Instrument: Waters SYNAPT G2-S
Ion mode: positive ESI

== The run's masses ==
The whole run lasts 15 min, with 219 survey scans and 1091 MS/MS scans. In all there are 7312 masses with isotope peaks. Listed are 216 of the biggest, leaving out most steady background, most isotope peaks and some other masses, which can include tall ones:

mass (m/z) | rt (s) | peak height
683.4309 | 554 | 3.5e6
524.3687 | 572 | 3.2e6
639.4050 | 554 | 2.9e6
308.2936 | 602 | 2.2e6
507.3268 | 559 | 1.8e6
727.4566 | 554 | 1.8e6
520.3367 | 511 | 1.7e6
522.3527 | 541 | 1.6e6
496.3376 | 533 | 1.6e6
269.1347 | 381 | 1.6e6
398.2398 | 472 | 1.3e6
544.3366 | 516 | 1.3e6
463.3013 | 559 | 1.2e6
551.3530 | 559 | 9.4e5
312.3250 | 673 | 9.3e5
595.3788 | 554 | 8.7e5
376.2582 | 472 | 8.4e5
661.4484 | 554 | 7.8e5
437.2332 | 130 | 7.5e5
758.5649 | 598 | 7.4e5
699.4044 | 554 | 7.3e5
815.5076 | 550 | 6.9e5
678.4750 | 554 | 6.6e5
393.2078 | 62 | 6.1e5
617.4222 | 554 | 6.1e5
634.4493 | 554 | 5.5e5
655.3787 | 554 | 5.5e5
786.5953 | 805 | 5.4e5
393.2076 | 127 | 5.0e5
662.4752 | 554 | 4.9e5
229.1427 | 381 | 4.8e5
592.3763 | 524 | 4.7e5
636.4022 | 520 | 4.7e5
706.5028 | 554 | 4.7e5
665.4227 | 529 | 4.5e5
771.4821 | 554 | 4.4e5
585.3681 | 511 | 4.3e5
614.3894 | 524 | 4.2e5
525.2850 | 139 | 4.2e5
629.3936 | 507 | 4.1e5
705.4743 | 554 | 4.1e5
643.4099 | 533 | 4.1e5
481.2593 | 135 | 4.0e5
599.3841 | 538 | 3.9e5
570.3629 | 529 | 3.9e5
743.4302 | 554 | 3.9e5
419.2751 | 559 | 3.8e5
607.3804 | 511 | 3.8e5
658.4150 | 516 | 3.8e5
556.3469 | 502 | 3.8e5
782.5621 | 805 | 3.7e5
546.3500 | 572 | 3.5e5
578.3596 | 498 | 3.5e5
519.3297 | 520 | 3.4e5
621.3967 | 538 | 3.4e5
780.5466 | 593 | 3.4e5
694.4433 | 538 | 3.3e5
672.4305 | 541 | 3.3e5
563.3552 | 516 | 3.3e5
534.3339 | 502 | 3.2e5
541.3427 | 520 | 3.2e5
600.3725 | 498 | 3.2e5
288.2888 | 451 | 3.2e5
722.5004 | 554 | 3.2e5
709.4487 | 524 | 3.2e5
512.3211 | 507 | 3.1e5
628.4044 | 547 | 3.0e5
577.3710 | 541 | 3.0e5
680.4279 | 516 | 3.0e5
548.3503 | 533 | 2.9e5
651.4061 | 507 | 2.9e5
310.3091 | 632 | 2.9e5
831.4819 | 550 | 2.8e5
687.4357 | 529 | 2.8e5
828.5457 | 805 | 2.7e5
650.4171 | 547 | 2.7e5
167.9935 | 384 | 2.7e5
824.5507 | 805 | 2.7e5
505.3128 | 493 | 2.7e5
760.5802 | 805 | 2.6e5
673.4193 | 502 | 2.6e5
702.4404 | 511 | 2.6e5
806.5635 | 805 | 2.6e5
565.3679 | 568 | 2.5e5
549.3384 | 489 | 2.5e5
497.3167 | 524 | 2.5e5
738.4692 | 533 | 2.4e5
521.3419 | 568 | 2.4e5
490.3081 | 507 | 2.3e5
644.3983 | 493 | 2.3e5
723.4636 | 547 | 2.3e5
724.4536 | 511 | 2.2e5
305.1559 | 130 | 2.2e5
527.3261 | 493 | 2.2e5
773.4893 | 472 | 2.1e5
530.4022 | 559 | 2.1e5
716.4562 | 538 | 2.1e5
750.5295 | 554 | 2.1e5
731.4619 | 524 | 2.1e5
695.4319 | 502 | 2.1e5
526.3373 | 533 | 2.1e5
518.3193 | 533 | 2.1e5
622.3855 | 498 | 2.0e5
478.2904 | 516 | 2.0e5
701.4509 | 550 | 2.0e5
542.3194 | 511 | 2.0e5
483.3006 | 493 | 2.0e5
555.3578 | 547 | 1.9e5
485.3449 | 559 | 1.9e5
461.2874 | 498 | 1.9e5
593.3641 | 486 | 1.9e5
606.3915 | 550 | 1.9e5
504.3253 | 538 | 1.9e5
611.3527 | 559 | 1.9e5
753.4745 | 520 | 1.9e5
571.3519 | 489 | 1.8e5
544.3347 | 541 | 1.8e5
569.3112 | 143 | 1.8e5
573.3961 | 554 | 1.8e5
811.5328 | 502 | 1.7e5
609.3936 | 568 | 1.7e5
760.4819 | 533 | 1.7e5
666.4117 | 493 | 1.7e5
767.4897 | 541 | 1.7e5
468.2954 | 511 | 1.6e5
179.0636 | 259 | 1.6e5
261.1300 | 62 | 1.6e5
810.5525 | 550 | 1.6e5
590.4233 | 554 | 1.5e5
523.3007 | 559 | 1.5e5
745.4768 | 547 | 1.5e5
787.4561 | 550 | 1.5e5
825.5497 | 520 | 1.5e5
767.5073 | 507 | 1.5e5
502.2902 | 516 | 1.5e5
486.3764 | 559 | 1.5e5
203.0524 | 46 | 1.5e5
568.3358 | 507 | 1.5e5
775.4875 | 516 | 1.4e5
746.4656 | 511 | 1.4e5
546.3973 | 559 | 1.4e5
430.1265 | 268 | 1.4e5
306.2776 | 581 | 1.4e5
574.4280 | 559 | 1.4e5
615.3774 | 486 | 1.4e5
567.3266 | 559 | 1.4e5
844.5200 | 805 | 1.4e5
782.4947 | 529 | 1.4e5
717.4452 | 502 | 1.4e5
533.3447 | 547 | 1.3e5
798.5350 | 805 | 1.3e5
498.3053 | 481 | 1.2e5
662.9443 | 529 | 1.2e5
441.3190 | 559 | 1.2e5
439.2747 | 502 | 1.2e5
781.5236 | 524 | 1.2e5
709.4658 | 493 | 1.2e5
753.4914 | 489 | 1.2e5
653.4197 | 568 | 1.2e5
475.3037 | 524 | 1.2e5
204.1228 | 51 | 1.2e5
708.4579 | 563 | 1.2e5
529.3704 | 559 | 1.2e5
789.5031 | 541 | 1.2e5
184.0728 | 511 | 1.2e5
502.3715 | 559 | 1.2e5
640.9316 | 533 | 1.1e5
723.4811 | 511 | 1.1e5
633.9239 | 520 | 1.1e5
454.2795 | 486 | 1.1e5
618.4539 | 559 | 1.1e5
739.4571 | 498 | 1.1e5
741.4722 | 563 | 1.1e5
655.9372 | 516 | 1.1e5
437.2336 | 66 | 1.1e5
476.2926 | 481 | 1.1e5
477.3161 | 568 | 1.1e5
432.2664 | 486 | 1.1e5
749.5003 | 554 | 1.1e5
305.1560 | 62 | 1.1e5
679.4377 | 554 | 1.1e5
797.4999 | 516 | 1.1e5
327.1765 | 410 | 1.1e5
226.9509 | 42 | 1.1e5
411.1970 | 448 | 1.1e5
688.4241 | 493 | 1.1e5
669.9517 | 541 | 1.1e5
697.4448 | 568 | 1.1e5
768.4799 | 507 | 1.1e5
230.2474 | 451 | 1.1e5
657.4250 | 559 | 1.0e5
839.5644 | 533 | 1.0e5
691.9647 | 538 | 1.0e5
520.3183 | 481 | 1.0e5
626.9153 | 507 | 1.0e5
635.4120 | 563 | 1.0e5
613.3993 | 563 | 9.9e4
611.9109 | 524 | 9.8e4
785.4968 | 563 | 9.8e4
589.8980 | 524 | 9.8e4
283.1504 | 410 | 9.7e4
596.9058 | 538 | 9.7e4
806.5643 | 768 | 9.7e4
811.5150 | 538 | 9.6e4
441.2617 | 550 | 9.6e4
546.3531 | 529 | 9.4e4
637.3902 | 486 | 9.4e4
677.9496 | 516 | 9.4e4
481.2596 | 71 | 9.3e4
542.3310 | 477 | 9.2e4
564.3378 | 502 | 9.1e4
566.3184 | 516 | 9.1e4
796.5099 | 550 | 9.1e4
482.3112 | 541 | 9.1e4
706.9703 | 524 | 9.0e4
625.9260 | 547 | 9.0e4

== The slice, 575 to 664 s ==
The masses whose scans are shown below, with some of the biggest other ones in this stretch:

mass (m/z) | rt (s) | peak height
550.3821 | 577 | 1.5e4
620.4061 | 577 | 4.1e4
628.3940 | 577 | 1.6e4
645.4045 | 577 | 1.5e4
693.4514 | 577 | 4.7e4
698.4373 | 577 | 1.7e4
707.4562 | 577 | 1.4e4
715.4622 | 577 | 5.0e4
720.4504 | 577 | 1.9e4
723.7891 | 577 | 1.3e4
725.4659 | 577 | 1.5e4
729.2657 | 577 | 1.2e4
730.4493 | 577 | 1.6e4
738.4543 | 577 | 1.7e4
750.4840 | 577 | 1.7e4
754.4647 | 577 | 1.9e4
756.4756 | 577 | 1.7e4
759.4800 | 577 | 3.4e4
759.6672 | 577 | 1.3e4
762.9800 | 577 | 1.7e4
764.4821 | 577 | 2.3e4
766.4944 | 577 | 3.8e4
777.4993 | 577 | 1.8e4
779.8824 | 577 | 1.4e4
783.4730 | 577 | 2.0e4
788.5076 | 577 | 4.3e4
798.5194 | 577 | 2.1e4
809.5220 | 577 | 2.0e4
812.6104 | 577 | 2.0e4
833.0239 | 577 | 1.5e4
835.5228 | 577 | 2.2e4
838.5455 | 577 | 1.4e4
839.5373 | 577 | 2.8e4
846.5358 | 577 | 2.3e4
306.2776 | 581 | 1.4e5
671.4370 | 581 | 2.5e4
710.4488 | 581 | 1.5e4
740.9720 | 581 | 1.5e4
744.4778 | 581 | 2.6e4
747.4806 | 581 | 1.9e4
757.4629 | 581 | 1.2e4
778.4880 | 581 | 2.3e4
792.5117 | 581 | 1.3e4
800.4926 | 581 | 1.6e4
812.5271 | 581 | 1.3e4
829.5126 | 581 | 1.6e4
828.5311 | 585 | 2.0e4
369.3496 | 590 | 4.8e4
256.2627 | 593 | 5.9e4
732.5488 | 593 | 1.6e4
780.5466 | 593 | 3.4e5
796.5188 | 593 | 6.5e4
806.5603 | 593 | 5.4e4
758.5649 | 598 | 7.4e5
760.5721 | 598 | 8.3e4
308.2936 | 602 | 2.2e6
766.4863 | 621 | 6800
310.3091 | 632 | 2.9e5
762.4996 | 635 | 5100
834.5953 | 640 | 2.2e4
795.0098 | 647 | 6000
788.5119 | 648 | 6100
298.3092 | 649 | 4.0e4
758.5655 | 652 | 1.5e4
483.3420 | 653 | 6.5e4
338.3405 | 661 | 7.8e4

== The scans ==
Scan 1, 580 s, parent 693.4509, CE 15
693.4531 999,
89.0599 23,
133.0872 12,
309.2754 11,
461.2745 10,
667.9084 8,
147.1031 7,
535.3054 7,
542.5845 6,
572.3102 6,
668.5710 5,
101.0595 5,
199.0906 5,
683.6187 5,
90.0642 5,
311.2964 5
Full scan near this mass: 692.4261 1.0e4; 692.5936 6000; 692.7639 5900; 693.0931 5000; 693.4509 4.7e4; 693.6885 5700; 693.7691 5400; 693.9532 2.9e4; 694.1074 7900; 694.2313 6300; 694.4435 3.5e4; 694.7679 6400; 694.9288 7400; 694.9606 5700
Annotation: Unknown. The spectrum may be mixed.

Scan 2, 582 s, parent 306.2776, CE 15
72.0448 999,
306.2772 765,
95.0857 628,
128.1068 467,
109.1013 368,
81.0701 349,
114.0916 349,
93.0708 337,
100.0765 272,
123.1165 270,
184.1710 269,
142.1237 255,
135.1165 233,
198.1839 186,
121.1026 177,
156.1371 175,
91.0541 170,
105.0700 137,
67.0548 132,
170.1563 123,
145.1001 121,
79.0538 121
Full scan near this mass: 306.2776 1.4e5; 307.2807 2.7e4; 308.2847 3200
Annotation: Ranked ion formulas (unconfirmed): C20H36NO+ 0.86. Top candidate: [M+H]+ of C20H35NO. Under C20H36NO+: peaks explained: 184.1710 C11H22NO+, 142.1237 C8H16NO+, 135.1165 C10H15+, 128.1068 C7H14NO+, 123.1165 C9H15+, 121.1026 C9H13+, 114.0916 C6H12NO+, 109.1013 C8H13+, 105.0700 C8H9+, 100.0765 C5H10NO+, 95.0857 C7H11+, 93.0708 C7H9+, 91.0541 C7H7+, 81.0701 C6H9+, 79.0538 C6H7+, 72.0448 C3H6NO+, 67.0548 C5H7+. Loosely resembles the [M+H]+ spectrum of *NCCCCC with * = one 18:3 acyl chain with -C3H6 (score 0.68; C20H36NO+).

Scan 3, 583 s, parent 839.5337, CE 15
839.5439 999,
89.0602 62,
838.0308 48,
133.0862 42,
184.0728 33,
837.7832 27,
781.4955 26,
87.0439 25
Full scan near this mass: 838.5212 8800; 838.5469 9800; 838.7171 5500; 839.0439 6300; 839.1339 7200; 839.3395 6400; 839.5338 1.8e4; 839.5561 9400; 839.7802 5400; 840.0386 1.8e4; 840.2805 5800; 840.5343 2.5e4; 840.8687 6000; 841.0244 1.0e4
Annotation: Likely multiply charged ion. Another ion of the same compound would help confirm this. The spectrum may be mixed.

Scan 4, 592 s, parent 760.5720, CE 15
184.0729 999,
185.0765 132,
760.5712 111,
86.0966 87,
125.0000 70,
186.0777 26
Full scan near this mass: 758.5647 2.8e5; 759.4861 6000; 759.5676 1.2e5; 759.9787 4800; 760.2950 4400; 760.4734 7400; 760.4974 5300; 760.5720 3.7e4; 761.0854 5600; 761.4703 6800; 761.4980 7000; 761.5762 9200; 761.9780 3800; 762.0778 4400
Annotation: Probably PC 34:2, C42H80NO8P, as [M+H]+. What was isolated is the M+2 isotope of that ion. The spectrum may be mixed.

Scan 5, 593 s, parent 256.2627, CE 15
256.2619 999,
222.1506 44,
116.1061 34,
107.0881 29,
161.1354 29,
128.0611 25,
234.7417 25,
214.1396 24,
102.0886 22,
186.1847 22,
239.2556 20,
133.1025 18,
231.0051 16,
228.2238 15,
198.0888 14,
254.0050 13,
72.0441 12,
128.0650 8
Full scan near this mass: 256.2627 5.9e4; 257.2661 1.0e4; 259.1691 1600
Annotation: No confident match or formula.

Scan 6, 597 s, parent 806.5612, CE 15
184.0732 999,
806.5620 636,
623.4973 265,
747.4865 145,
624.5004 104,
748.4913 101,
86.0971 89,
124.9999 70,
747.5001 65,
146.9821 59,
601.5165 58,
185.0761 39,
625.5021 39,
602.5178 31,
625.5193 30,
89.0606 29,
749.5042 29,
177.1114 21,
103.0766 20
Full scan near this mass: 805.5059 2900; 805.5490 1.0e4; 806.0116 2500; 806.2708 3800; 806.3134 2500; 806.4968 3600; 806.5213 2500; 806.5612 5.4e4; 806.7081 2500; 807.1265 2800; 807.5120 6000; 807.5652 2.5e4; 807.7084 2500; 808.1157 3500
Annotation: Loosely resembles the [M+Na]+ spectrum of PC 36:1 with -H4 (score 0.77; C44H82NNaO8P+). The spectrum may be mixed.

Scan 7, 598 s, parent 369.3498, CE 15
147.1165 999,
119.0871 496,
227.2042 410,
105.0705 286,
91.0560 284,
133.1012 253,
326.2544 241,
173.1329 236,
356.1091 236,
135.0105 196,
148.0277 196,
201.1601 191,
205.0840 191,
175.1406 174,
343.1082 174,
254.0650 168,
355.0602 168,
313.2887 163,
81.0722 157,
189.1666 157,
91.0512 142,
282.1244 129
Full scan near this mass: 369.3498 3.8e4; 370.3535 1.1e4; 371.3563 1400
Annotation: Composition C27H45+; not identified further. A better scan would help confirm this. Some main peaks are unassigned, so the spectrum may be mixed.

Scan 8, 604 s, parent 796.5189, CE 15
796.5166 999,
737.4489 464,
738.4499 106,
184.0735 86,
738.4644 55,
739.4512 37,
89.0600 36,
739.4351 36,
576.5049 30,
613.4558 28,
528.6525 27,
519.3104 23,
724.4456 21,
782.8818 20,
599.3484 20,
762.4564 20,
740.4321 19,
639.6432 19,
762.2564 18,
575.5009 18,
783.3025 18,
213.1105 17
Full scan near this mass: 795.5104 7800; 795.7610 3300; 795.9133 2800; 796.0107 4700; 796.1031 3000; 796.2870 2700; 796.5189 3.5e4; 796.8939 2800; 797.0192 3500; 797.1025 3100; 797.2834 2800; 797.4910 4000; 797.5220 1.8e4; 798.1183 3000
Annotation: Neutral losses: C3H9N to 737.4489. The spectrum may be mixed.

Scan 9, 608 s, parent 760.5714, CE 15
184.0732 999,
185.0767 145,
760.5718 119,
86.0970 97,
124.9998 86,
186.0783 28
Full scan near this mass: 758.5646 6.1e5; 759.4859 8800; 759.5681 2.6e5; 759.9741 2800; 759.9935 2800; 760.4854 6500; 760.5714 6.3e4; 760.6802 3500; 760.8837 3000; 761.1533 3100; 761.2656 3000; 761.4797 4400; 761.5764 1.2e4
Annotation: Probably PC 34:2, C42H80NO8P, as [M+H]+. What was isolated is the M+2 isotope of that ion. The spectrum may be mixed.

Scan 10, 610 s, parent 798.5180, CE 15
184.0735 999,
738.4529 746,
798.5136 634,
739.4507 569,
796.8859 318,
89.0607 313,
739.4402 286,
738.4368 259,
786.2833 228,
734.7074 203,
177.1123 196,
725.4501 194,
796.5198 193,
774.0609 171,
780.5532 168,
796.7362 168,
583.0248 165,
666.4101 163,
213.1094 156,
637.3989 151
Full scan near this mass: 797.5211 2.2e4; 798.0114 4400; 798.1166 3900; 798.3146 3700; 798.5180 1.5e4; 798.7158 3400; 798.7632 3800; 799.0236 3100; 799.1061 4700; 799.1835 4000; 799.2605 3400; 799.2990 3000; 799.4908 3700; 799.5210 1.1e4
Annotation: Neutral losses: C3H9N to 739.4507. The spectrum may be mixed.

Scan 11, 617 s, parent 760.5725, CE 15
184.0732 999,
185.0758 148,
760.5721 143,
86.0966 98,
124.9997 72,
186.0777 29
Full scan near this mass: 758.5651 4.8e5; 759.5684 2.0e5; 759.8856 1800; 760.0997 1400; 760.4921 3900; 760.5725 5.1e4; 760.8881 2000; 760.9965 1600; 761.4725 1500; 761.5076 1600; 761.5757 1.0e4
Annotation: Lipid PC 34:2 (C42H80NO8P, [M+H]+); chains and positions are not fixed. What was isolated is the M+2 isotope of that ion.

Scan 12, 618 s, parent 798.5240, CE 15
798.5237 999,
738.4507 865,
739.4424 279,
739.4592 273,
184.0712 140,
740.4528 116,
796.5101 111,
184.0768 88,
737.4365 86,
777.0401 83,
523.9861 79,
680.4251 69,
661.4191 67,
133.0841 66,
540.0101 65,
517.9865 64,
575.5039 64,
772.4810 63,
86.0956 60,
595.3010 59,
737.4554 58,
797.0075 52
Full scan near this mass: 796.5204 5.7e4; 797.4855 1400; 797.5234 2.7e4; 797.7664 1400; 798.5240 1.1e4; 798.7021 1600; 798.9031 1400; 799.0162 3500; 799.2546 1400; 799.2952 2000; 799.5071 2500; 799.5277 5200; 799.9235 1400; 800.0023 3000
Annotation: Neutral losses: C3H9N to 739.4592. The spectrum may be mixed.

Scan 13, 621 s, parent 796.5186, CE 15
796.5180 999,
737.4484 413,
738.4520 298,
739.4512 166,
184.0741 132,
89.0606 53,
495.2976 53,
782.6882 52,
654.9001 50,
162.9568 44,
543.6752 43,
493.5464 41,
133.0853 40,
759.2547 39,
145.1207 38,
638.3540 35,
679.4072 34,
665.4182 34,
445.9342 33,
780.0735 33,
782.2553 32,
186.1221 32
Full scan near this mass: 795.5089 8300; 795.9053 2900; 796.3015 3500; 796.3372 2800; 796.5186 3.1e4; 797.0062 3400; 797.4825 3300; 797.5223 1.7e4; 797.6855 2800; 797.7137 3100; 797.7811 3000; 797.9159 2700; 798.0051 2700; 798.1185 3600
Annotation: Neutral losses: C3H9N to 737.4484. The spectrum may be mixed.

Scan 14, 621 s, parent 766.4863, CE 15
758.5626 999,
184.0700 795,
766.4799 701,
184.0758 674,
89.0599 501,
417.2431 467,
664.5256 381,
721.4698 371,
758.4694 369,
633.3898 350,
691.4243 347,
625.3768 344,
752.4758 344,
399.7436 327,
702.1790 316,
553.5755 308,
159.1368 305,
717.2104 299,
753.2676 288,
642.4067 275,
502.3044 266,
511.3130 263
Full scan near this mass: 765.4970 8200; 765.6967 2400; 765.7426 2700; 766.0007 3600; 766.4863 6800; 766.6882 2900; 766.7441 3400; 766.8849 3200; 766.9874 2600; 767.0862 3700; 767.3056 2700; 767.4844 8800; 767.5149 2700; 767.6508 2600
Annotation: Neutral losses: CH3NO to 721.4698. The spectrum may be mixed.

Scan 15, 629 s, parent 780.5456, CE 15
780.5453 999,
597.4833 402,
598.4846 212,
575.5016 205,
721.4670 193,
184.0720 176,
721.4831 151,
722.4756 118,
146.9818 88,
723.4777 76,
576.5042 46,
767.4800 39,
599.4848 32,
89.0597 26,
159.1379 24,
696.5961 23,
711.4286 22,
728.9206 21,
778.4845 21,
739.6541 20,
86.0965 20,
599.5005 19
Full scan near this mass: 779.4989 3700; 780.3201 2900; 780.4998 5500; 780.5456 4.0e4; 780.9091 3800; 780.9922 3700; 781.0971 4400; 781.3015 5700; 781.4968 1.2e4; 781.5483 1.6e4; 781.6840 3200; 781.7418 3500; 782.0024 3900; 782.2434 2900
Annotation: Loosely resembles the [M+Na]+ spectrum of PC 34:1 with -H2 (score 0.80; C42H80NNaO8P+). The spectrum may be mixed.

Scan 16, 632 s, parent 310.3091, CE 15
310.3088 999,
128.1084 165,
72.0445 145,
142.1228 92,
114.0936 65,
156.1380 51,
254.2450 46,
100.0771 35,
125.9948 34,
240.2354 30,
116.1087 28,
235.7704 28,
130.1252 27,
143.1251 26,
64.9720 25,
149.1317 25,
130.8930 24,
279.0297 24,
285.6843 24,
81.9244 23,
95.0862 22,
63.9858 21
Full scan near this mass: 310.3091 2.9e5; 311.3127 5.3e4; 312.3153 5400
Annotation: Ranked ion formulas (unconfirmed): C20H40NO+ 0.72. Top candidate: [M+H]+ of C20H39NO. Under C20H40NO+: peaks explained: 156.1380 C9H18NO+, 142.1228 C8H16NO+, 128.1084 C7H14NO+, 100.0771 C5H10NO+, 95.0862 C7H11+, 72.0445 C3H6NO+.

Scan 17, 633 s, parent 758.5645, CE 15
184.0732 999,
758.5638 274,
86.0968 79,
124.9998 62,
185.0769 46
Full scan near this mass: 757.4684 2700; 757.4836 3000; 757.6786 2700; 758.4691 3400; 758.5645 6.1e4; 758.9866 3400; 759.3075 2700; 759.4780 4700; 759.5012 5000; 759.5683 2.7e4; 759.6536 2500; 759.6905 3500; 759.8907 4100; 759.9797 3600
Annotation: Tentatively the lipid PC 34:2 (C42H80NO8P, [M+H]+). The spectrum may be mixed.
Peak assignments: 758.5638 precursor; 184.0732 C5H15NO4P+; 124.9998 C2H6O4P+; 86.0968 C5H12N+

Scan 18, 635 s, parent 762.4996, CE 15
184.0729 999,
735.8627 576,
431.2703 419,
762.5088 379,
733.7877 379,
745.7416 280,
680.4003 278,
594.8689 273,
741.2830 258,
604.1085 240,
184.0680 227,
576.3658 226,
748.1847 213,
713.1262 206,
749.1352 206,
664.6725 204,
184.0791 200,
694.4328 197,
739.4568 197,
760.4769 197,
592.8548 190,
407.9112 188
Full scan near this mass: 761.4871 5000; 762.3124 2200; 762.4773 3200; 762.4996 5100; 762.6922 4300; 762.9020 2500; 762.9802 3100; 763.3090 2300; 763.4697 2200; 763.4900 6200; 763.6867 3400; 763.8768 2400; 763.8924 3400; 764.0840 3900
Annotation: Composition C41H74NNaO8P+; not identified further. Another ion of the same compound would help confirm this. The spectrum may be mixed.

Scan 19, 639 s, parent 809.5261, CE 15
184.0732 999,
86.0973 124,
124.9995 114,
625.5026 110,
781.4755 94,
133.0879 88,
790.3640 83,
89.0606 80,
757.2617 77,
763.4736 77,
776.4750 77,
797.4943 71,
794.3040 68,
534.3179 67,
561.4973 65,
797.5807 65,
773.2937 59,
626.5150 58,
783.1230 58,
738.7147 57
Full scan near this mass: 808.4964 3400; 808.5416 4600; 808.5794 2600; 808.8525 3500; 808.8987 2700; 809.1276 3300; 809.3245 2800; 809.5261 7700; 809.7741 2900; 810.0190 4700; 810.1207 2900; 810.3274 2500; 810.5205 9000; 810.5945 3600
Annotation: No annotation. The spectrum may be mixed.

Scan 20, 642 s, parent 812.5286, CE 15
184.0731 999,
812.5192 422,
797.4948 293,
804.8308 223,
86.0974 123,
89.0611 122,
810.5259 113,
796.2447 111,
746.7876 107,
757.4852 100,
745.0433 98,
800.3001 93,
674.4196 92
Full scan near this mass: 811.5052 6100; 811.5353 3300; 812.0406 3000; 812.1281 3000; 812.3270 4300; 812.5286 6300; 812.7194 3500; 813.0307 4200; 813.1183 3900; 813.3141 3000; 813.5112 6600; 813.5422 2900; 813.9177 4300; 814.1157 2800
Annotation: Likely multiply charged ion. Another ion of the same compound would help confirm this. The spectrum may be mixed.

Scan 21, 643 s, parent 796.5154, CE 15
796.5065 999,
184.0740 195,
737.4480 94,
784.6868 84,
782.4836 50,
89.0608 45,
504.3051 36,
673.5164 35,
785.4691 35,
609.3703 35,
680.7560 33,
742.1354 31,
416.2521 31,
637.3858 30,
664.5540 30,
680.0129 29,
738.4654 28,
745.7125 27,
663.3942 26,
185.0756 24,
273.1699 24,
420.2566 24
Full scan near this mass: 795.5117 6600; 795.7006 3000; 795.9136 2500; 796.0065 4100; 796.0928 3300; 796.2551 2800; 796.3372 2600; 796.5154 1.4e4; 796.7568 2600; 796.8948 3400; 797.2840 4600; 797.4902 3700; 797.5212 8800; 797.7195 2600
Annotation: Comes out with scan 17, and the two masses fit one molecule, C42H80NO8P, as [M+H]+ there and [M+K]+ here. From this scan alone: Neutral losses: C3H9N to 737.4480. The spectrum may be mixed.

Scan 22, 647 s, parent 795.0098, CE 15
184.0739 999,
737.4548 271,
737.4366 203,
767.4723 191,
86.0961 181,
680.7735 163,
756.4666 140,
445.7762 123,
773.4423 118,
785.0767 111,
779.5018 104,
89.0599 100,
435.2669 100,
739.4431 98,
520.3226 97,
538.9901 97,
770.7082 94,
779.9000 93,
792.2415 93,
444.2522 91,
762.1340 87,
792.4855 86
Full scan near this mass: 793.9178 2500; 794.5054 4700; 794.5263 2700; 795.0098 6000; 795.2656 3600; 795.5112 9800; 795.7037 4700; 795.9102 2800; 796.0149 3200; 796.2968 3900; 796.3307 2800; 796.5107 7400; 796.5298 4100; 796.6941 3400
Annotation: Not annotated. The spectrum may be mixed.

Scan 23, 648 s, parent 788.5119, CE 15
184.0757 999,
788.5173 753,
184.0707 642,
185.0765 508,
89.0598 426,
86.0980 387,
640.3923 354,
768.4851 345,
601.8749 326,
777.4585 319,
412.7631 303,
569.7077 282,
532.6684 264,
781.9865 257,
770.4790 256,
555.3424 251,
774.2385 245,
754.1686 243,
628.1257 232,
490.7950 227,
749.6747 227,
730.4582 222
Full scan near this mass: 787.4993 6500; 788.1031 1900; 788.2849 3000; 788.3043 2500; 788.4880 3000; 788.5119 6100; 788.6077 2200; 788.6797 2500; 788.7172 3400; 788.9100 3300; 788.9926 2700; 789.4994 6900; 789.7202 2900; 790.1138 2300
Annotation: Best ion formula, uncertain: C43H76NNaO8P+. Another ion of the same compound would help confirm this. The spectrum may be mixed.

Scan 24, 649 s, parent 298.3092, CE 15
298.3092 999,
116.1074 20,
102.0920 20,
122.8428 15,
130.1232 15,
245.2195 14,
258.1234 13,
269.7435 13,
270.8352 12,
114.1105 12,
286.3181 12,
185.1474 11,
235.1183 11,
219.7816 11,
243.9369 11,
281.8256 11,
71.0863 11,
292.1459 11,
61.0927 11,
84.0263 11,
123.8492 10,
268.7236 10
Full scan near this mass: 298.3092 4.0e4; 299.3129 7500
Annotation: Best ion formula, uncertain: C19H40NO+.

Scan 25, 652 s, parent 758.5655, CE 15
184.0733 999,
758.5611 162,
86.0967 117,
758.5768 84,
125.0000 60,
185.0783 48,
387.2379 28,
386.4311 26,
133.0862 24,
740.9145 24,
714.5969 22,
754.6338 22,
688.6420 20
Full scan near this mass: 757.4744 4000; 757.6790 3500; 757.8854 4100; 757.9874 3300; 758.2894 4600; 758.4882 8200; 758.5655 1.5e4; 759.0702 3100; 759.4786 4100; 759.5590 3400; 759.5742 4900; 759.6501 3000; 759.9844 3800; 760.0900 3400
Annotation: Lipid PC 34:2 (C42H80NO8P, [M+H]+); chains and positions are not fixed. A better scan would help confirm this. The spectrum may be mixed.
Peak assignments: 758.5768 precursor; 184.0733 C5H15NO4P+; 125.0000 C2H6O4P+; 86.0967 C5H12N+

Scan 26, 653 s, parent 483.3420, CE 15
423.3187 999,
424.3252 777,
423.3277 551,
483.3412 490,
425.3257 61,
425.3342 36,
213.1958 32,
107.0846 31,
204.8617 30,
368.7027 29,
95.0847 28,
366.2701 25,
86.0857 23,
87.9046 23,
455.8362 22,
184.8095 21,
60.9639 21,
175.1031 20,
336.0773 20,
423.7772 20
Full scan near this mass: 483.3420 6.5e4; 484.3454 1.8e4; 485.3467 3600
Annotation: Composition C29H48NaO4+; not identified further. A better scan would help confirm this. Some main peaks are unassigned, so the spectrum may be mixed.

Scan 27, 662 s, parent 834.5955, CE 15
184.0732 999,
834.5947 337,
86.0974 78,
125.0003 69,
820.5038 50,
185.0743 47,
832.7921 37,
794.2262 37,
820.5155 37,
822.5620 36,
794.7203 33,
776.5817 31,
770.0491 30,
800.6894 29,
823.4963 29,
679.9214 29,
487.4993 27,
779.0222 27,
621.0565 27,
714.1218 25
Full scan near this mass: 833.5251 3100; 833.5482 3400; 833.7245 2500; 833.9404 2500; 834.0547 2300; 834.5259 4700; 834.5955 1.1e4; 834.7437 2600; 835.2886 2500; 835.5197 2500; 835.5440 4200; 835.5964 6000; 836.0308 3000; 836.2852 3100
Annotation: Lipid PC 40:6 (C48H84NO8P, [M+H]+); chains and positions are not fixed. A better scan would help confirm this. The spectrum may be mixed.
Peak assignments: 834.5947 precursor; 184.0732 C5H15NO4P+; 125.0003 C2H6O4P+; 86.0974 C5H12N+

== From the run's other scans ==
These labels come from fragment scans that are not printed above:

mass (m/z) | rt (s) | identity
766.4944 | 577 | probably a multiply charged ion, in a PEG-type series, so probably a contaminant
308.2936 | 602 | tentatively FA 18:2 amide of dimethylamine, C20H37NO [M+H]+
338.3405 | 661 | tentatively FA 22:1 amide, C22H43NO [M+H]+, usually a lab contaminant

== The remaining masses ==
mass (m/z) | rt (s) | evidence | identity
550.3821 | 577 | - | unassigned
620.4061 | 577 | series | likely an ethoxylated polymer, one of a series 44.026 Da apart in neutral mass
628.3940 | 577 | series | likely an ethoxylated polymer, one of a series 44.026 Da apart in neutral mass
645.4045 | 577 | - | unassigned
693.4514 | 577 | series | likely an ethoxylated polymer, one of a series 44.026 Da apart in neutral mass
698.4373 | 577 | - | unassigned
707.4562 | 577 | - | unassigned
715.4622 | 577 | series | likely an ethoxylated polymer, one of a series 44.026 Da apart in neutral mass
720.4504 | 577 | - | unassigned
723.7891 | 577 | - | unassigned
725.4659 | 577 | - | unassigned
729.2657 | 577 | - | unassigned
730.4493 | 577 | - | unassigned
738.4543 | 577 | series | likely an ethoxylated polymer, one of a series 44.026 Da apart in neutral mass
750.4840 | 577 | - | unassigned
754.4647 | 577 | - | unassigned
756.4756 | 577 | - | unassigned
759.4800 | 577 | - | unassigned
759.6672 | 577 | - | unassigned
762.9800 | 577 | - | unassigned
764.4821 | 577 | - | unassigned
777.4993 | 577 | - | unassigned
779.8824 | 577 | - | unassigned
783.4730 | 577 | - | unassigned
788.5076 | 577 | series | likely an ethoxylated polymer, one of a series 44.026 Da apart in neutral mass
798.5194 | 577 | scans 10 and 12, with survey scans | probably an isotope peak of 796.5188
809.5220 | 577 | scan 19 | unassigned
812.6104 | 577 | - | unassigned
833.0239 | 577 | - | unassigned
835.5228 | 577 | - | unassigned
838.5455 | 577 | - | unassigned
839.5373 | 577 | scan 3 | probably a multiply charged ion
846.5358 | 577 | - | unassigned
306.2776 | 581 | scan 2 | unassigned
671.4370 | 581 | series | likely an ethoxylated polymer, one of a series 44.026 Da apart in neutral mass
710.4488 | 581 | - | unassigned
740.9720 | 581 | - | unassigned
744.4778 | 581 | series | likely an ethoxylated polymer, one of a series 44.026 Da apart in neutral mass
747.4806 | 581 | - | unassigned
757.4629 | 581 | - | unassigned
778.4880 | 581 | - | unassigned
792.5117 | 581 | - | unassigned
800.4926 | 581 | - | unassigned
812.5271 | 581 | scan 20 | probably a multiply charged ion
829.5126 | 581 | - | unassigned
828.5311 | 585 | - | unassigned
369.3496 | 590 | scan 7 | probably C27H45+ (the spectrum may be mixed)
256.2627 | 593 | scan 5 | unassigned
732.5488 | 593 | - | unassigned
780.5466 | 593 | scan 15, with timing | probably [M+Na]+ of the molecule that gives 758.5649 (tentatively PC 34:2)
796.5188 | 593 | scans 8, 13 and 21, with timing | probably [M+K]+ of the molecule that gives 758.5649 (tentatively PC 34:2)
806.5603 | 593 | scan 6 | unassigned
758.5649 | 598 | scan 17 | tentatively PC 34:2, C42H80NO8P [M+H]+ (the spectrum may be mixed)
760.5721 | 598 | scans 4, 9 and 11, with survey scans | probably an isotope peak of 758.5649
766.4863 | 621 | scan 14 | unassigned
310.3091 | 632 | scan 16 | unassigned
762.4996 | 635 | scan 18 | probably C41H74NNaO8P+ (the spectrum may be mixed)
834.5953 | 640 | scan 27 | likely PC 40:6, C48H84NO8P [M+H]+ (the spectrum may be mixed)
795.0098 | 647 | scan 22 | unassigned
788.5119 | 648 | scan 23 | tentatively C43H76NNaO8P+ (the spectrum may be mixed)
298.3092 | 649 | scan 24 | tentatively C19H40NO+
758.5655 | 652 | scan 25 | likely PC 34:2, C42H80NO8P [M+H]+ (the spectrum may be mixed)
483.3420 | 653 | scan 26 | probably C29H48NaO4+ (the spectrum may be mixed)

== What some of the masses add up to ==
- At 598 s, 3 masses probably come from one molecule, tentatively PC 34:2 (C42H80NO8P): 758.5649 [M+H]+, 780.5466 [M+Na]+ and 796.5188 [M+K]+.